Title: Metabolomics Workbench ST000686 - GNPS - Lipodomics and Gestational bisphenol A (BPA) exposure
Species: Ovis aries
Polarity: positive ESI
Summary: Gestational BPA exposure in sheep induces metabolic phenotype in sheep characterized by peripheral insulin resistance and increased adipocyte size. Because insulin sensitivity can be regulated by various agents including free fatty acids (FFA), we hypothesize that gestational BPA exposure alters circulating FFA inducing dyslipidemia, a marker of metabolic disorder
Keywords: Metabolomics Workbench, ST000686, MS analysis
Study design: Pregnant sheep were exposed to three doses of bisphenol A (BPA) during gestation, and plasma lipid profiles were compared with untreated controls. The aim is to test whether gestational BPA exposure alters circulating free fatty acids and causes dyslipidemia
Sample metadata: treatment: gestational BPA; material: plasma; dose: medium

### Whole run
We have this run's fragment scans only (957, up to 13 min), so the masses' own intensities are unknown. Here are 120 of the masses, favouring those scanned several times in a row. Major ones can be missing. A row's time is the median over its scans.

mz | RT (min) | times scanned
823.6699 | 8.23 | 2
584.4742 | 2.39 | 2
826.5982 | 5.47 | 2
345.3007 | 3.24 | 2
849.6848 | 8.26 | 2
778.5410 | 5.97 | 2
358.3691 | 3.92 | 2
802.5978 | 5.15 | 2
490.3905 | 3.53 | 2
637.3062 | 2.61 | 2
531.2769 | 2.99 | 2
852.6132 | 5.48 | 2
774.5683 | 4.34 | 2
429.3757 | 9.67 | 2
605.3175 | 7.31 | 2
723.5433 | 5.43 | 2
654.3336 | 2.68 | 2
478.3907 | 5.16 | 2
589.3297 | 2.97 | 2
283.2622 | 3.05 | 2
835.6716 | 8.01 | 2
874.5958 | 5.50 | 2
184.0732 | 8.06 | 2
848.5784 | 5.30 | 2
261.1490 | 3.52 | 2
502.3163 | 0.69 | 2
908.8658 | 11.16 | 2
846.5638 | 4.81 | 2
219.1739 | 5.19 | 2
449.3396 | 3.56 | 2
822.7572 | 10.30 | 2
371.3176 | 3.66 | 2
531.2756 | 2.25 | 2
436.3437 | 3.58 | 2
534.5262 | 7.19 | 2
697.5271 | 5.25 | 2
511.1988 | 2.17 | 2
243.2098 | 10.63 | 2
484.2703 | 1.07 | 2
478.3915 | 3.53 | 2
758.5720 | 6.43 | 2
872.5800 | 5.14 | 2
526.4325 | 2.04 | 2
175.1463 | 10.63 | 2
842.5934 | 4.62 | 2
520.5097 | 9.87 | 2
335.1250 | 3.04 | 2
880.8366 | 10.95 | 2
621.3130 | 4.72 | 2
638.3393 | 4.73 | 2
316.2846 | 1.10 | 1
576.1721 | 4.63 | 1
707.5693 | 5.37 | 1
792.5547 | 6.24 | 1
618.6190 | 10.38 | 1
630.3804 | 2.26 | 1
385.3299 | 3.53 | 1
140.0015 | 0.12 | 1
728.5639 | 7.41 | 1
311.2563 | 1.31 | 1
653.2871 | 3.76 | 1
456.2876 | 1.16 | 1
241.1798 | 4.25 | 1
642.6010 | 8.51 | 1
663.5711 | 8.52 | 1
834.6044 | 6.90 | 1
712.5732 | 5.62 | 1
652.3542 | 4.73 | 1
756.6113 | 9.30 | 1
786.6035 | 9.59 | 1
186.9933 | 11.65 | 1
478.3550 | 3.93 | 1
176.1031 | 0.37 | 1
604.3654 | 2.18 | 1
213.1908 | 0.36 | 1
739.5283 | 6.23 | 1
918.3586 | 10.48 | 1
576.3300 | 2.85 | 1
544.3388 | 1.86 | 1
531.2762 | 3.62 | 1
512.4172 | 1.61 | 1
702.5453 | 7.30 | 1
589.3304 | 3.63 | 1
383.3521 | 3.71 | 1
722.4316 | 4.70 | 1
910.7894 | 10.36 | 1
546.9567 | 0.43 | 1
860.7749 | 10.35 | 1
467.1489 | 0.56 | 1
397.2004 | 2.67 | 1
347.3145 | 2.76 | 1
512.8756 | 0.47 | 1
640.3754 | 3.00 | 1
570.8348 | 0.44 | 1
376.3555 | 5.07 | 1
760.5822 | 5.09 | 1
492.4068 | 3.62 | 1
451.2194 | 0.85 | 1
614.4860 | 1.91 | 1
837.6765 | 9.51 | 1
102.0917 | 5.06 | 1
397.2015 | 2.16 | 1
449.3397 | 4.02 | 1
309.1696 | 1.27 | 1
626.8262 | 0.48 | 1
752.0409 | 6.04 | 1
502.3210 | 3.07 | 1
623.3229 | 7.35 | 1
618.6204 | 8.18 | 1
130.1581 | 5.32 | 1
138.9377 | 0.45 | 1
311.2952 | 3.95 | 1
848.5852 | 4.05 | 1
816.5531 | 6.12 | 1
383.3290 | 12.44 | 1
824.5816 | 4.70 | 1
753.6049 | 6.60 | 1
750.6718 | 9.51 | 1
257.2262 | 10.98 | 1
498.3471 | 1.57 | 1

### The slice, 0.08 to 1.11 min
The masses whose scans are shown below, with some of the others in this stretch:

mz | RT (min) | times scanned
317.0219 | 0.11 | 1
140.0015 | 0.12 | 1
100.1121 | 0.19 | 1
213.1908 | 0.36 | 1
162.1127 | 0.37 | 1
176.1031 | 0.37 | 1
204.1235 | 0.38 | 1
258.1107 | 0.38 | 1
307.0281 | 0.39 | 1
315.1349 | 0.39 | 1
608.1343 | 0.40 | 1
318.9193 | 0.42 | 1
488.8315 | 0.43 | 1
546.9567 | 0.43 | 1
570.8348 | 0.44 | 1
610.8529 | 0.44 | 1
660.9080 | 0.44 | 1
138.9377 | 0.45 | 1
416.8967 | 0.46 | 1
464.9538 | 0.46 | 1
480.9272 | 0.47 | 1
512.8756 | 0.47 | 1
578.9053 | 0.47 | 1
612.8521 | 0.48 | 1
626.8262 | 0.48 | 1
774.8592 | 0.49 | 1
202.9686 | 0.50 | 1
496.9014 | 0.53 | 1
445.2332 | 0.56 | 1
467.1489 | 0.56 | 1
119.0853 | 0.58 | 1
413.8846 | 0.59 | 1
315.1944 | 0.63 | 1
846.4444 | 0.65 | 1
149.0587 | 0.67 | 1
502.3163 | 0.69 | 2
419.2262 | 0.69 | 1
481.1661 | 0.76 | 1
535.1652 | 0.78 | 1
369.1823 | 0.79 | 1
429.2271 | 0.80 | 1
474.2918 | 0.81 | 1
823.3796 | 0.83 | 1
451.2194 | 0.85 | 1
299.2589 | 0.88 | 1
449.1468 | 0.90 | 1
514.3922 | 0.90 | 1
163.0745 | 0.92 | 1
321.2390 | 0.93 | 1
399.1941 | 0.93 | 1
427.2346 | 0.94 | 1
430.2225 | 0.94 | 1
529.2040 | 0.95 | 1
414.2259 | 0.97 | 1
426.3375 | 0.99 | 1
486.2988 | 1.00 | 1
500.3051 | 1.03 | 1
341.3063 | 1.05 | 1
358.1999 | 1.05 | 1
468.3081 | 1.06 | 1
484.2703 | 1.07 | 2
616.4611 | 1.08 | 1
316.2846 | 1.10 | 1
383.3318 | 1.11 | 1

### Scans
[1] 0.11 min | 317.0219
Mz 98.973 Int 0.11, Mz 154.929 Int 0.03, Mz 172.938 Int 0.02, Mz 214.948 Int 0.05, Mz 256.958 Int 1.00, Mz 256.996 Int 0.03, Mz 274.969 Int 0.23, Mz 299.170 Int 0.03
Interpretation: Likely inorganic or metal-containing ion. Estimated probability 0.80.

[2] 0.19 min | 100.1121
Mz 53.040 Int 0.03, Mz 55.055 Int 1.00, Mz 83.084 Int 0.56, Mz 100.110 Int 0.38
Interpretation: The ion is C6H14N+. Estimated probability 1.00.
Annotated peaks:
83.084 C6H11+
55.055 C4H7+

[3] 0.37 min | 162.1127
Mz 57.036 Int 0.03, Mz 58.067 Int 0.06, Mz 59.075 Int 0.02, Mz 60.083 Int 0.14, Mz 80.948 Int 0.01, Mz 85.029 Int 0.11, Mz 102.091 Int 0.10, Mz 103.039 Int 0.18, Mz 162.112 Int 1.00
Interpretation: The ion is C7H16NO3+. Estimated probability 1.00.
Annotated peaks:
162.112 precursor
103.039 C4H7O3+
102.091 C5H12NO+
85.029 C4H5O2+

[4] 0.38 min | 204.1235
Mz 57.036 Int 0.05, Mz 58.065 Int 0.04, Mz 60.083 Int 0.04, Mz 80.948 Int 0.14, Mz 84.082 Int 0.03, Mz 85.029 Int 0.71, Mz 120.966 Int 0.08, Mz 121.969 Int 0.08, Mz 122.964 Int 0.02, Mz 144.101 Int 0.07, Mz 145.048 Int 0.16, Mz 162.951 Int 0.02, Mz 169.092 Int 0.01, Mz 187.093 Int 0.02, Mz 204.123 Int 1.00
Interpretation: The ion is C9H18NO4+. Estimated probability 1.00.
Annotated peaks:
204.123 precursor
145.048 C6H9O4+
144.101 C7H14NO2+
85.029 C4H5O2+
58.065 C3H8N+

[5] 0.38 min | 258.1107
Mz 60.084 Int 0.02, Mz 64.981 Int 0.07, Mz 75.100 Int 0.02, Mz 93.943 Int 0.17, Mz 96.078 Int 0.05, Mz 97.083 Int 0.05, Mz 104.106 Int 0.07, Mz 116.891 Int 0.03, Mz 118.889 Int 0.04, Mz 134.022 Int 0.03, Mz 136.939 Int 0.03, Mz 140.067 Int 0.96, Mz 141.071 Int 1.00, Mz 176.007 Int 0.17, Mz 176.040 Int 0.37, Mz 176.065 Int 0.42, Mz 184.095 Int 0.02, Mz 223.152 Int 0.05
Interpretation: The ion is C8H21NO6P+. A better scan would help confirm this. Some main peaks are unassigned, so the spectrum may be mixed.

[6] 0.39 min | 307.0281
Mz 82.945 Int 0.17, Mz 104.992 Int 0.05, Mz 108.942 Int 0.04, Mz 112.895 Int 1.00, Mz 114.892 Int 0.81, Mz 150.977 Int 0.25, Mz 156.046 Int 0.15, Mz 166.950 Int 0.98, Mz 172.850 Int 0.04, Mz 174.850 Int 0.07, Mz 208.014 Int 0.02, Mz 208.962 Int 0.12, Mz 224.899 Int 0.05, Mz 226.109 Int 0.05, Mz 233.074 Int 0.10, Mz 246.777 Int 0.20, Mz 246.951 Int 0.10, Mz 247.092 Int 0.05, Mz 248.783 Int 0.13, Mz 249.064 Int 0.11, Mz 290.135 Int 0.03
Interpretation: Likely inorganic or metal-containing ion. Estimated probability 0.80.

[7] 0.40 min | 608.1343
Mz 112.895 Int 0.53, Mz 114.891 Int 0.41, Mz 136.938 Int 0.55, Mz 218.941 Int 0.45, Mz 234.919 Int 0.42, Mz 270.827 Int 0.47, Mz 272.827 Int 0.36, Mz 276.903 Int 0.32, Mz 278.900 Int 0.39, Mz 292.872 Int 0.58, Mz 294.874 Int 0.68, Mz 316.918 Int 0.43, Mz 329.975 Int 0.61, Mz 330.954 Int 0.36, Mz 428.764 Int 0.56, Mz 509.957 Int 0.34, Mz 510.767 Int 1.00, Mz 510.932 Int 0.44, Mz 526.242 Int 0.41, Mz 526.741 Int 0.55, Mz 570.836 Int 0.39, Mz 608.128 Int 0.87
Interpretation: Likely inorganic or metal-containing ion. A better scan would help confirm this. Estimated probability 0.78.

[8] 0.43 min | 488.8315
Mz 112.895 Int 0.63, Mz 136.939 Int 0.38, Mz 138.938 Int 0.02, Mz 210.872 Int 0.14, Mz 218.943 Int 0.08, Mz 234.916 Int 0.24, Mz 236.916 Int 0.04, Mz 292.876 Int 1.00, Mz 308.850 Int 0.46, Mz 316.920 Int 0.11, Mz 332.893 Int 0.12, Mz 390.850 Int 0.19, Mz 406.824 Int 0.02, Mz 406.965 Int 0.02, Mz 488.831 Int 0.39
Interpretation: Likely inorganic or metal-containing ion. Estimated probability 0.80.

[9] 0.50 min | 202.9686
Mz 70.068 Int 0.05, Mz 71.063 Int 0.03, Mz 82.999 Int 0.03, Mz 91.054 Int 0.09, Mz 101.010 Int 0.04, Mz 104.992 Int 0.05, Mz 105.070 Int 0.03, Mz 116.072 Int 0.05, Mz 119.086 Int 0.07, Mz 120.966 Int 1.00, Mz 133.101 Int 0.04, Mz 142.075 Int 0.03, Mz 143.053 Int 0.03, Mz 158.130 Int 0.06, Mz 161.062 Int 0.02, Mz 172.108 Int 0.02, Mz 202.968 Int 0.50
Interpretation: Probably not a sample metabolite as such: salt cluster ion, C4H6O4Na2K+. Estimated probability 0.97.

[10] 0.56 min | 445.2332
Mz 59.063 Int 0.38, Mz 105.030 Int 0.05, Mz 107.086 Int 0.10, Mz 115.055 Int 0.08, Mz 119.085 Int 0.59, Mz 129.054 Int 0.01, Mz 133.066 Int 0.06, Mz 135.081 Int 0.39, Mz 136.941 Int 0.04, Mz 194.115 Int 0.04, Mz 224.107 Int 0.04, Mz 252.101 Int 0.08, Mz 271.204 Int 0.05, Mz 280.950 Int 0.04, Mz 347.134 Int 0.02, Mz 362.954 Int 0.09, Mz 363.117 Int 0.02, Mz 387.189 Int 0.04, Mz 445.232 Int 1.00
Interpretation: The ion is C24H33N2O6+. Another ion of the same compound would help confirm this. Estimated probability 0.94.
Annotated peaks:
445.232 precursor
387.189 C21H27N2O5+
252.101 C16H14NO2+
224.107 C15H14NO+
135.081 C9H11O+
133.066 C9H9O+
119.085 C9H11+
115.055 C9H7+
107.086 C8H11+
105.030 C2H5N2O3+

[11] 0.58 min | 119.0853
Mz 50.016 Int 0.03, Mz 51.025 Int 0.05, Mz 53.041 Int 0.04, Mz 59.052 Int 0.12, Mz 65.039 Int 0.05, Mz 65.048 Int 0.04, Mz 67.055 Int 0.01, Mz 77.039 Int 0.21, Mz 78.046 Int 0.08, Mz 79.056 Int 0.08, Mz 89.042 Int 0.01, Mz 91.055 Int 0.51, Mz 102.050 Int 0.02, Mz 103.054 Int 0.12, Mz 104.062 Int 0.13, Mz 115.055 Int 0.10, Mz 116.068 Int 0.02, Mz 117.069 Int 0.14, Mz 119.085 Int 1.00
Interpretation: The ion is C9H11+. Estimated probability 1.00.
Annotated peaks:
119.085 precursor
103.054 C8H7+
91.055 C7H7+
77.039 C6H5+
65.039 C5H5+

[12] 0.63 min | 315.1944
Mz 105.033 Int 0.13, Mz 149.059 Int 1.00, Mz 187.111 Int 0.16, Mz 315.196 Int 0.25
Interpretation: Ion C20H27O3+, likely [M+H]+ of C20H26O3; structure open. Estimated probability 0.71.
Annotated peaks:
315.196 precursor
187.111 C13H15O+
149.059 C9H9O2+
105.033 C7H5O+
Ranked candidates for C20H26O3 [M+H]+:
CC(C)c1ccc2c(c1)C(=O)CC1C(C)(C(=O)O)CCCC21C (25%)
CC(C)c1ccc2c(c1)C(=O)CC1C(C)(OC=O)CCCC21C (12%)
C=C(CO)c1ccc2c(c1)CCC1C(C)(C(=O)O)CCCC21C (7%)
Estradiol acetate, CC(=O)Oc1ccc2c(c1)CCC1C2CCC2(C)C(O)CCC12 (5%)
CC(C)c1c(O)ccc2c1C=CC1C(C)(C(=O)O)CCCC21C (3%)
other (48%)

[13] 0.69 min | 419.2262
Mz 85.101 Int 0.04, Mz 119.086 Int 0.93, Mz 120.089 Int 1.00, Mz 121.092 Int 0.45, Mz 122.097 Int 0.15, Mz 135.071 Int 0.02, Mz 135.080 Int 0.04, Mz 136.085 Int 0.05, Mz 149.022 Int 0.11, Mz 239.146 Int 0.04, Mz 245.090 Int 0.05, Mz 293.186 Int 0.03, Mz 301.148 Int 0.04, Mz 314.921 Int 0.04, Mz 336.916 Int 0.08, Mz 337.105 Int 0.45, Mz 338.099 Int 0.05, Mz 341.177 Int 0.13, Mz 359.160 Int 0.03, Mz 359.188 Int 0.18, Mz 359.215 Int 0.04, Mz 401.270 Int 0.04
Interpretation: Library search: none. No confident formula. Precursor loses C6H6 to 341.177. Small ions: 119.086 C9H11+.

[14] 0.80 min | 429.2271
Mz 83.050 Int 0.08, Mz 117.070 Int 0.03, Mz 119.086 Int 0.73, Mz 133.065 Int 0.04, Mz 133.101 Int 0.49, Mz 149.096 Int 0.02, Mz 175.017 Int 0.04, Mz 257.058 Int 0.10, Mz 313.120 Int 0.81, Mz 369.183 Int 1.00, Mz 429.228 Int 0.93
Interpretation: Ion C25H33O6+, likely [M+H]+ of C25H32O6; structure open. Estimated probability 0.72.
Annotated peaks:
429.228 precursor
313.120 C22H17O2+
133.101 C10H13+
133.065 C9H9O+
119.086 C9H11+
83.050 C5H7O+
Ranked candidates for C25H32O6 [M+H]+:
Cc1ccc(C2OC3COC(c4ccc(C(C)C)cc4)OC3C(C(O)CO)O2)cc1C (12%)
Cc1ccc(C2OCC3OC(c4ccc(C(C)C)cc4)OC(C(O)CO)C3O2)cc1C (6%)
other (82%)

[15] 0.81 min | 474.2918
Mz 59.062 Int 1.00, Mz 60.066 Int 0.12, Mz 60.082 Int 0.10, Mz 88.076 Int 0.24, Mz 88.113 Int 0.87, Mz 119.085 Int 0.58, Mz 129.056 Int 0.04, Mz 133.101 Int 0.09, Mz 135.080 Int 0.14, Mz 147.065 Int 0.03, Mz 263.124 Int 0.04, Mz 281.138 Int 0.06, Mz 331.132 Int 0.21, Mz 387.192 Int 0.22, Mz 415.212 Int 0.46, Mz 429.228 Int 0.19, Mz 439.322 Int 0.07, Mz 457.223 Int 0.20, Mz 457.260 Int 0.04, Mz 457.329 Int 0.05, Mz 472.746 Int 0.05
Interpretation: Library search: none. No confident formula. Small ions: 88.113 C5H14N+, 88.076 C4H10NO+, 60.082 C3H10N+.

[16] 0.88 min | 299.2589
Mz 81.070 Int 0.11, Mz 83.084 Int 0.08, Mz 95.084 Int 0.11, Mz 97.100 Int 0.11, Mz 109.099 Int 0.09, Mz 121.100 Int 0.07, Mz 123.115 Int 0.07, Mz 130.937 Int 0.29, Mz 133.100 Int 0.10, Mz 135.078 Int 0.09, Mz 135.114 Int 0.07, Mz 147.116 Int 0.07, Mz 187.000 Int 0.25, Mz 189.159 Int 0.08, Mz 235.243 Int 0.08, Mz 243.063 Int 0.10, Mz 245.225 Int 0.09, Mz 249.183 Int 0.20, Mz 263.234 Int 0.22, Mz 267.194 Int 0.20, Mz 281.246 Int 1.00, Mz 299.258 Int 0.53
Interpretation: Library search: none. Candidate ion formulas, none certain: C18H35O3+ 0.90. Assuming C18H35O3+: fragments: 281.246 C18H33O2+, 245.225 C18H29+, 235.243 C17H31+, 147.116 C11H15+, 133.100 C10H13+, 121.100 C9H13+, 95.084 C7H11+, 83.084 C6H11+, 81.070 C6H9+. Precursor loses H2O to 281.246.

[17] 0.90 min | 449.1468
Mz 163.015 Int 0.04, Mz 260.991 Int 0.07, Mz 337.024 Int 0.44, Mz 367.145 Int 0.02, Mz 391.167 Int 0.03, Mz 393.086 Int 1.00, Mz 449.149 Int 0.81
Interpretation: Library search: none. Candidate ion formulas, none certain: C17H32NaO8P2+ 0.11.

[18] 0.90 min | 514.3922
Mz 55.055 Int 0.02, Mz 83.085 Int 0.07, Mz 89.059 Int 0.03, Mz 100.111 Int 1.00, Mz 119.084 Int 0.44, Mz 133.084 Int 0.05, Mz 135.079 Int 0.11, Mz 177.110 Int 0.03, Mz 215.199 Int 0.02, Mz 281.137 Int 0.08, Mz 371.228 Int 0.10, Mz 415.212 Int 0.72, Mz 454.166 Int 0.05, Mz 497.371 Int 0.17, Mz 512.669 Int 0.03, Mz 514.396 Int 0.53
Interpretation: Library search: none. No confident formula. Small ions: 100.111 C6H14N+, 83.085 C6H11+.

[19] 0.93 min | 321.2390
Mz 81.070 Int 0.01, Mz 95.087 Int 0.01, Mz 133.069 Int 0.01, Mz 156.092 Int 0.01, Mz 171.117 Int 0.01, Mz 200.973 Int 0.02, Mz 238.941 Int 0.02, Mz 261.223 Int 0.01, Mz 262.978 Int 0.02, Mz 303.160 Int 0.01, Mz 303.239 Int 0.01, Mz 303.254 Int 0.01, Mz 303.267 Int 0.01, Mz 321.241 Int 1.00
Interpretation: The ion is C18H34NaO3+. Another ion of the same compound would help confirm this.

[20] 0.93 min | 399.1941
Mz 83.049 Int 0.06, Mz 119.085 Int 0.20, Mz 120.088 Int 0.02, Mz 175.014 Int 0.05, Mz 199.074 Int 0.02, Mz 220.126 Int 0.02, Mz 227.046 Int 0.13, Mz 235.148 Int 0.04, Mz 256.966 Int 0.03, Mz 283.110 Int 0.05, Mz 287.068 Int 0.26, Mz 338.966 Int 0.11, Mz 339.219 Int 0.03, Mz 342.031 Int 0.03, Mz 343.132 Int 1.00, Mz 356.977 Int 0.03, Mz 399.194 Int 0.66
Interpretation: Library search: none. Candidate ion formulas, none certain: C20H32O6P+ 0.25; C22H27N2O5+ 0.15. Precursor loses C4H8 to 343.132. Small ions: 119.085 C9H11+.

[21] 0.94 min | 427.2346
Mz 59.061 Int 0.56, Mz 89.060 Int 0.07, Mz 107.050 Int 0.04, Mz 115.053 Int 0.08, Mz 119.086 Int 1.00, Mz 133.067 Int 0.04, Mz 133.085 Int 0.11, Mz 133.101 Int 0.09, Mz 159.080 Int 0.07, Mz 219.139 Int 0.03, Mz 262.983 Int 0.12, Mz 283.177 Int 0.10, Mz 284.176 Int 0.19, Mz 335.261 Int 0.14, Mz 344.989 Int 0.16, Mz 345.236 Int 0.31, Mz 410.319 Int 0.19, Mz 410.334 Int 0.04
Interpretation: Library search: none. No confident formula. Small ions: 119.086 C9H11+, 89.060 C4H9O2+, 59.061 C2H7N2+.

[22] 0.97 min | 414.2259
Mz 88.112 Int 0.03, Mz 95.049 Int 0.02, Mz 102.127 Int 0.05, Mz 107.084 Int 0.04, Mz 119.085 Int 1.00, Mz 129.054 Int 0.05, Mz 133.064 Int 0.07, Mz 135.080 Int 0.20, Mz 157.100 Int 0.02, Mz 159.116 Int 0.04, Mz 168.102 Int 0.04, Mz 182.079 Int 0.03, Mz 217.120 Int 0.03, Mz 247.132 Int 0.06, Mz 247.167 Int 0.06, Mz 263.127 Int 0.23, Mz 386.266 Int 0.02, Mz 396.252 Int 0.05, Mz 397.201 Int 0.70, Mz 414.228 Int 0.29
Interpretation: The ion is C24H32NO5+. Estimated probability 0.99.
Annotated peaks:
414.228 precursor
397.201 C24H29O5+
263.127 C15H19O4+
247.167 C16H23O2+
247.132 C15H19O3+
168.102 C9H14NO2+
159.116 C12H15+
135.080 C9H11O+
133.064 C9H9O+
129.054 C6H9O3+
119.085 C9H11+

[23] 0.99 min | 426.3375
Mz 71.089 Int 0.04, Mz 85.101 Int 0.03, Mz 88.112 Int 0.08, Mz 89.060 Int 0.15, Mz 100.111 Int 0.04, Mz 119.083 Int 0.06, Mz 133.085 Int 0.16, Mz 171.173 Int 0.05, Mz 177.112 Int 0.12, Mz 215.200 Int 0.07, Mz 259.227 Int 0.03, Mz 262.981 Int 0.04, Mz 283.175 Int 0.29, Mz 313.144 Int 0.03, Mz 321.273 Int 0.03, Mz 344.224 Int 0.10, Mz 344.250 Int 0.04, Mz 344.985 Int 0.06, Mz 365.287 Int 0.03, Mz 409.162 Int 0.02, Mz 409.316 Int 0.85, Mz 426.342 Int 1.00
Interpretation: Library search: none. No confident formula. Small ions: 89.060 C4H9O2+, 88.112 C5H14N+.

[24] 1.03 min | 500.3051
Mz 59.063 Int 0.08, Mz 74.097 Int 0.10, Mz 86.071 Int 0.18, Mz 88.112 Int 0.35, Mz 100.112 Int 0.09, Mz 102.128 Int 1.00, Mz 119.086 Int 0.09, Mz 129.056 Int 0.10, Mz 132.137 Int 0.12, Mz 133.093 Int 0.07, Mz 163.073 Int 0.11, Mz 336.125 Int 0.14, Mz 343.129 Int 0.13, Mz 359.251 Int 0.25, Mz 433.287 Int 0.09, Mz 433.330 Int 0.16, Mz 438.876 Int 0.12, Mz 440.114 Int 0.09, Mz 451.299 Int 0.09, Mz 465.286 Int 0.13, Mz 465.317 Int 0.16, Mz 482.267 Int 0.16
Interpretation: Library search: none. No confident formula. Small ions: 132.137 C7H18NO+, 119.086 C9H11+, 102.128 C6H16N+, 100.112 C6H14N+, 88.112 C5H14N+, 74.097 C4H12N+.

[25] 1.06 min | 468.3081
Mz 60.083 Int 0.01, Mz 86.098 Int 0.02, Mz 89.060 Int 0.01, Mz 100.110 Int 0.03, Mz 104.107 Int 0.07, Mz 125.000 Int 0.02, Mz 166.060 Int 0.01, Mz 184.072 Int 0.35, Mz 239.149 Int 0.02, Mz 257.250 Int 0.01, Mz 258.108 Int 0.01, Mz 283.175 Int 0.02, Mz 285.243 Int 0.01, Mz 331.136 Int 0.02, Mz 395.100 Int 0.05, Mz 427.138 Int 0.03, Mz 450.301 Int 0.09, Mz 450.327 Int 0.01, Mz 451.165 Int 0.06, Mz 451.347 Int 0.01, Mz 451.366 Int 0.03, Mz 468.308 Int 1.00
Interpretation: [M+H]+ of LPC 14:0, C22H46NO7P (rule-based lipid annotation).
Annotated peaks:
468.308 precursor
450.301 C22H45NO6P+
184.072 C5H15NO4P+
125.000 C2H6O4P+
104.107 C5H14NO+

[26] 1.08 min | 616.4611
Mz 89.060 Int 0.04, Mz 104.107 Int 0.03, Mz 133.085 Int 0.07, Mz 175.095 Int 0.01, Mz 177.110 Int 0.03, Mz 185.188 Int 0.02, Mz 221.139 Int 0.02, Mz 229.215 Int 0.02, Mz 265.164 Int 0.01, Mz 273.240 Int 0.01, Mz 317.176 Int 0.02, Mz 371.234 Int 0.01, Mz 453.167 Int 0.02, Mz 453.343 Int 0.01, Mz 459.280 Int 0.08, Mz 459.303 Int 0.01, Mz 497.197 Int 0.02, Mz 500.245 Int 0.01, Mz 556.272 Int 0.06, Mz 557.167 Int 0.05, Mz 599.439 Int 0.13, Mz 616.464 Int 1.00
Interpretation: The ion is C30H66NO11+. Estimated probability 0.99. Likely class: Organooxygen compounds.
Annotated peaks:
616.464 precursor
599.439 C30H63O11+
459.280 C20H43O11+
453.343 C23H49O8+
317.176 C19H25O4+
273.240 C16H33O3+
265.164 C12H25O6+
229.215 C14H29O2+
221.139 C10H21O5+
175.095 C8H15O4+
133.085 C6H13O3+
89.060 C4H9O2+

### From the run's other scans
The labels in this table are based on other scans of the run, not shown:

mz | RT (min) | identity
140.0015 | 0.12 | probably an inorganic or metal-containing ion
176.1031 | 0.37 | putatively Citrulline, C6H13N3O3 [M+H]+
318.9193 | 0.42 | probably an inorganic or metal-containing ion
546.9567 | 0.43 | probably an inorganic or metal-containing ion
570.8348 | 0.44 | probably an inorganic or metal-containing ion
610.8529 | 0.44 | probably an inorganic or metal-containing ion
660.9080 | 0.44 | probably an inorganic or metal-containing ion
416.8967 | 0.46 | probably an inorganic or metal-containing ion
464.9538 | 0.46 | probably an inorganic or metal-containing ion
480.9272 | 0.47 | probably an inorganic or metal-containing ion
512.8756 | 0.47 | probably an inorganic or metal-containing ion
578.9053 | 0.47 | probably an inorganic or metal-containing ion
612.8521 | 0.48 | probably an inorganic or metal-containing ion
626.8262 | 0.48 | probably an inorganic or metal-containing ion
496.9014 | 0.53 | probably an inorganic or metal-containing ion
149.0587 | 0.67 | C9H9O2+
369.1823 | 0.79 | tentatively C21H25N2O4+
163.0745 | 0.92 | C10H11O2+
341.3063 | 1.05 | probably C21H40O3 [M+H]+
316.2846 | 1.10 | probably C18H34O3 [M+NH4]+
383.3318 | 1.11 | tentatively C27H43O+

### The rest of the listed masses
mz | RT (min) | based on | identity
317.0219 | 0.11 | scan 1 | probably an inorganic or metal-containing ion
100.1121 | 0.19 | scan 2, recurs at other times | C6H14N+ (perhaps background, or a peak's tail)
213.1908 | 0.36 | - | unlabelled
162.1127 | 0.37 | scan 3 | C7H16NO3+
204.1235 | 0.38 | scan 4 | C9H18NO4+
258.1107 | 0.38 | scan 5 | probably C8H21NO6P+ (the spectrum may be mixed)
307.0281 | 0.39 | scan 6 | probably an inorganic or metal-containing ion
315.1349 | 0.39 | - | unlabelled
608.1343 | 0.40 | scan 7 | probably an inorganic or metal-containing ion
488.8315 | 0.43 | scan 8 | probably an inorganic or metal-containing ion
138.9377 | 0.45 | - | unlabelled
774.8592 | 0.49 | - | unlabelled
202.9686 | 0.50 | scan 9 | probably a salt cluster ion
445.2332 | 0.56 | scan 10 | probably C24H33N2O6+
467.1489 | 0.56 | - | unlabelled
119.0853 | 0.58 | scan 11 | C9H11+
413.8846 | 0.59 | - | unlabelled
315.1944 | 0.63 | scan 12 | probably C20H26O3 [M+H]+
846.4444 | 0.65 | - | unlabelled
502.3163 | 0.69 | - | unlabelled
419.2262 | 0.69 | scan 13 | unlabelled
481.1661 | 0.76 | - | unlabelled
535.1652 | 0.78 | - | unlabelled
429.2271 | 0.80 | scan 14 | probably C25H32O6 [M+H]+
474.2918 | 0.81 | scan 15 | unlabelled
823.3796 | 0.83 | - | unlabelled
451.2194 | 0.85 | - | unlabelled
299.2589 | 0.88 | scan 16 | unlabelled
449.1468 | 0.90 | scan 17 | unlabelled
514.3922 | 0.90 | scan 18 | unlabelled
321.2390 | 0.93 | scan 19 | probably C18H34NaO3+
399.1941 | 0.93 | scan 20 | unlabelled
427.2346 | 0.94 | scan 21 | unlabelled
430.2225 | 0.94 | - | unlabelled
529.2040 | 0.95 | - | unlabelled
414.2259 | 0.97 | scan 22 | C24H32NO5+
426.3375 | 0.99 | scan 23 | unlabelled
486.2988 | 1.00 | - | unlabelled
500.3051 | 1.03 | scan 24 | unlabelled
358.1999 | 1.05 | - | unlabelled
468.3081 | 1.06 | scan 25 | LPC 14:0, C22H46NO7P [M+H]+
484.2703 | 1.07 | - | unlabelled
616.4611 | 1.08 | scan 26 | C30H66NO11+